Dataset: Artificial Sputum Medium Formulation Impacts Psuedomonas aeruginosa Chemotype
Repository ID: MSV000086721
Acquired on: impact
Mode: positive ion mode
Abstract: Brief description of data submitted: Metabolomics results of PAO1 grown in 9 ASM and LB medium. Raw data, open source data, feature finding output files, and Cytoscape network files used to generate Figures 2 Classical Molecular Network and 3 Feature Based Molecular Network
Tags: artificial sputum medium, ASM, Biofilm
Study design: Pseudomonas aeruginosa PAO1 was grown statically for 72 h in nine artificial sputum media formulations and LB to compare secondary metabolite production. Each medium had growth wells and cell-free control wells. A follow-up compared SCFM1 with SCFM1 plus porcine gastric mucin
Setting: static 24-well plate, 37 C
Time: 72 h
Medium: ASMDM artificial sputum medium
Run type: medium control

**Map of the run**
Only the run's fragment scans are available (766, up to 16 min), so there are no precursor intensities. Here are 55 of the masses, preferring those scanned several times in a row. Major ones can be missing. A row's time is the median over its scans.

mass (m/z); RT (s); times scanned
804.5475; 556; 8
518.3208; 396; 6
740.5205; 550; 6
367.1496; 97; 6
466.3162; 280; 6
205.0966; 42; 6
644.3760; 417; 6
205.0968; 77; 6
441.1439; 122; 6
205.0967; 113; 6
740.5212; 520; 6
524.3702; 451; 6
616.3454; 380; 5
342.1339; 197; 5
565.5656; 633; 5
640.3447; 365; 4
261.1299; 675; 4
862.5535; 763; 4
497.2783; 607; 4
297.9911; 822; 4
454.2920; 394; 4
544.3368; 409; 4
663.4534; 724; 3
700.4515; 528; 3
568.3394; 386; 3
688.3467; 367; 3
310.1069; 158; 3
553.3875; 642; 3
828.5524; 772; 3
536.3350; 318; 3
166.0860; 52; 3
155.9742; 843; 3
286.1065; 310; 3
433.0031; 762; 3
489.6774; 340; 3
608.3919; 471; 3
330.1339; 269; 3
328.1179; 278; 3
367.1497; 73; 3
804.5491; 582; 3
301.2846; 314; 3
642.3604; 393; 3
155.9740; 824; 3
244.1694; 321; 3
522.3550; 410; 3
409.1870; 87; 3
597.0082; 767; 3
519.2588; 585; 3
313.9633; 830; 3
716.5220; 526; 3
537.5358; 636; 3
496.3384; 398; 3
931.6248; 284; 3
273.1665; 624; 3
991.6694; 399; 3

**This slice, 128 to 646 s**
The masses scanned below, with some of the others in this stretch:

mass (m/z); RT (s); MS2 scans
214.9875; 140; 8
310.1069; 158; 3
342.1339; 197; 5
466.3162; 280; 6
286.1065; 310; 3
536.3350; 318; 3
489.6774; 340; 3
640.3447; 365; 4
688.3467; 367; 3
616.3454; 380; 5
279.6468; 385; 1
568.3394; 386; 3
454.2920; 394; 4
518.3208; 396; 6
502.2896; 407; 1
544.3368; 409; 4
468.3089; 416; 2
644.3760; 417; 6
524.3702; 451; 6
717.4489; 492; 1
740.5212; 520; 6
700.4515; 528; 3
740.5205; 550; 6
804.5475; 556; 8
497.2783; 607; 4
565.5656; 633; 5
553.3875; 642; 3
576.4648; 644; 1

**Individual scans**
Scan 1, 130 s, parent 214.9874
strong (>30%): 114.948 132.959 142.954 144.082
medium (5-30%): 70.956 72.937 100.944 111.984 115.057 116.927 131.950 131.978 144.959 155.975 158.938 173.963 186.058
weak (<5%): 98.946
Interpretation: Likely inorganic or metal-containing ion.

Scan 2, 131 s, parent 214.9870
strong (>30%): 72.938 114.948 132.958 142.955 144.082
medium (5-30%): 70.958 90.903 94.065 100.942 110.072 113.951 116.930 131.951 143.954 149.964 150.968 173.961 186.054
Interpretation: Likely inorganic or metal-containing ion.

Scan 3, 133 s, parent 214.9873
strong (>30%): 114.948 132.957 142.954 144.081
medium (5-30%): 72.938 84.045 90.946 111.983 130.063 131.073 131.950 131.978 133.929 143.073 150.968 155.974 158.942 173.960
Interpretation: Likely inorganic or metal-containing ion.

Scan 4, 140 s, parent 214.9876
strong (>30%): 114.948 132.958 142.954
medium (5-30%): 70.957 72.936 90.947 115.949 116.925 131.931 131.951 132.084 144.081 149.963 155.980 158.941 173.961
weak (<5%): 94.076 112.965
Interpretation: Likely inorganic or metal-containing ion.

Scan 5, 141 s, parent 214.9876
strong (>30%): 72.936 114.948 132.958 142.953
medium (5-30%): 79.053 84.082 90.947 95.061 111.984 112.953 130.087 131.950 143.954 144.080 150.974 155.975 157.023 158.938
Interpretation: Likely inorganic or metal-containing ion.

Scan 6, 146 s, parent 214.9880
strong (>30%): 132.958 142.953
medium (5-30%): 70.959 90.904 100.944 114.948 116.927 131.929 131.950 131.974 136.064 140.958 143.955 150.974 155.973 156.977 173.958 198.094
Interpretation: Likely inorganic or metal-containing ion.

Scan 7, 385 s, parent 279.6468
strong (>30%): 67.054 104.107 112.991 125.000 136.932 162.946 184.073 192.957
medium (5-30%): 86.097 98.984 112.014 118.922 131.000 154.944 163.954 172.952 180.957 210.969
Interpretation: By mass alone: 67.054 C5H7+.

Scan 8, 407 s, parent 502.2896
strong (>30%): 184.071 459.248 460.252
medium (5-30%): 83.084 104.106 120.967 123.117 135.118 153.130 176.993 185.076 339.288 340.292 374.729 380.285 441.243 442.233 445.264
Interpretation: Likely the lipid LPE 18:1 (C23H46NO7P, [M+Na]+).
Fragment ions: 83.084 = C6H11+ | 104.106 = C5H14NO+ | 123.117 = C9H15+ | 176.993 = C3H7NaO5P+ | 339.288 = C21H39O3+ | 442.233 = C20H38NNaO6P+ (loss of C3H8O) | 459.248 = C21H41NaO7P+ (loss of C2H5N)

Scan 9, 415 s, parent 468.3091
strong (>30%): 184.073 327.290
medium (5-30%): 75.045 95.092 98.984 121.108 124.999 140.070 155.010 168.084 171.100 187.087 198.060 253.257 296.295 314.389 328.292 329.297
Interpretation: Best ion formula, uncertain: C22H47NO7P+.

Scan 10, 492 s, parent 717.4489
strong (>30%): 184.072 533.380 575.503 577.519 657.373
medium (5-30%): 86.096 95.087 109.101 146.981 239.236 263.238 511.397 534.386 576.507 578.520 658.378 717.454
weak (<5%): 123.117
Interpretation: By mass alone: 109.101 C8H13+, 86.096 C5H12N+.

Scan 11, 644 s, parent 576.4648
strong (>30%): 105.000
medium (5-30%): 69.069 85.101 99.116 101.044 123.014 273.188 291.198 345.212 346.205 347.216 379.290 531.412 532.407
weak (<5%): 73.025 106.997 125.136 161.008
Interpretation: Ion C32H66NO5S+, likely [M+NH4]+ of C32H62O5S; structure open. This scan alone may not settle the call.
Fragment ions: 69.069 = C5H9+ | 85.101 = C6H13+ | 99.116 = C7H15+ | 105.000 = C3H5O2S+ | 106.997 = C2H3O5+ | 273.188 = C15H29O2S+ | 291.198 = C15H31O3S+

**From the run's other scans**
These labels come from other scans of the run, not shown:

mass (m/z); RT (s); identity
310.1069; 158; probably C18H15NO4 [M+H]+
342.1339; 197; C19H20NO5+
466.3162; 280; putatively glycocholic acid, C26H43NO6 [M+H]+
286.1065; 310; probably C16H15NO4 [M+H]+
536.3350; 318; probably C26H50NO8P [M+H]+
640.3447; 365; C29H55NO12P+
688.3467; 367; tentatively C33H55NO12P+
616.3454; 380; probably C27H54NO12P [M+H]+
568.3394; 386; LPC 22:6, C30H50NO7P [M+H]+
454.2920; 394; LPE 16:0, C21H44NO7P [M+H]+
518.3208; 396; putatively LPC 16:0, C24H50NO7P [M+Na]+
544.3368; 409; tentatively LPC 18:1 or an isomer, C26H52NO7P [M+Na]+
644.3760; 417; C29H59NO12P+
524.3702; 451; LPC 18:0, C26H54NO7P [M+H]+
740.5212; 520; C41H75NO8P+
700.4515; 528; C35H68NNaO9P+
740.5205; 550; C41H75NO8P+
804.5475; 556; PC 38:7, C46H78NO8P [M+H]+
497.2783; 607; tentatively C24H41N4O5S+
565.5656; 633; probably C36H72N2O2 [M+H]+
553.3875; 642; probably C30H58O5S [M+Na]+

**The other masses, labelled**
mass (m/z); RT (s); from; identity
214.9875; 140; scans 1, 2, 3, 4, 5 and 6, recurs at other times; probably an inorganic or metal-containing ion (perhaps background, or a peak's tail)
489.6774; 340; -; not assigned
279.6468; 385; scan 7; not assigned
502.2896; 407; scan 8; likely LPE 18:1, C23H46NO7P [M+Na]+
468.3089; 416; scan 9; tentatively C22H47NO7P+
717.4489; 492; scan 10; not assigned
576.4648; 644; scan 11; probably C32H62O5S [M+NH4]+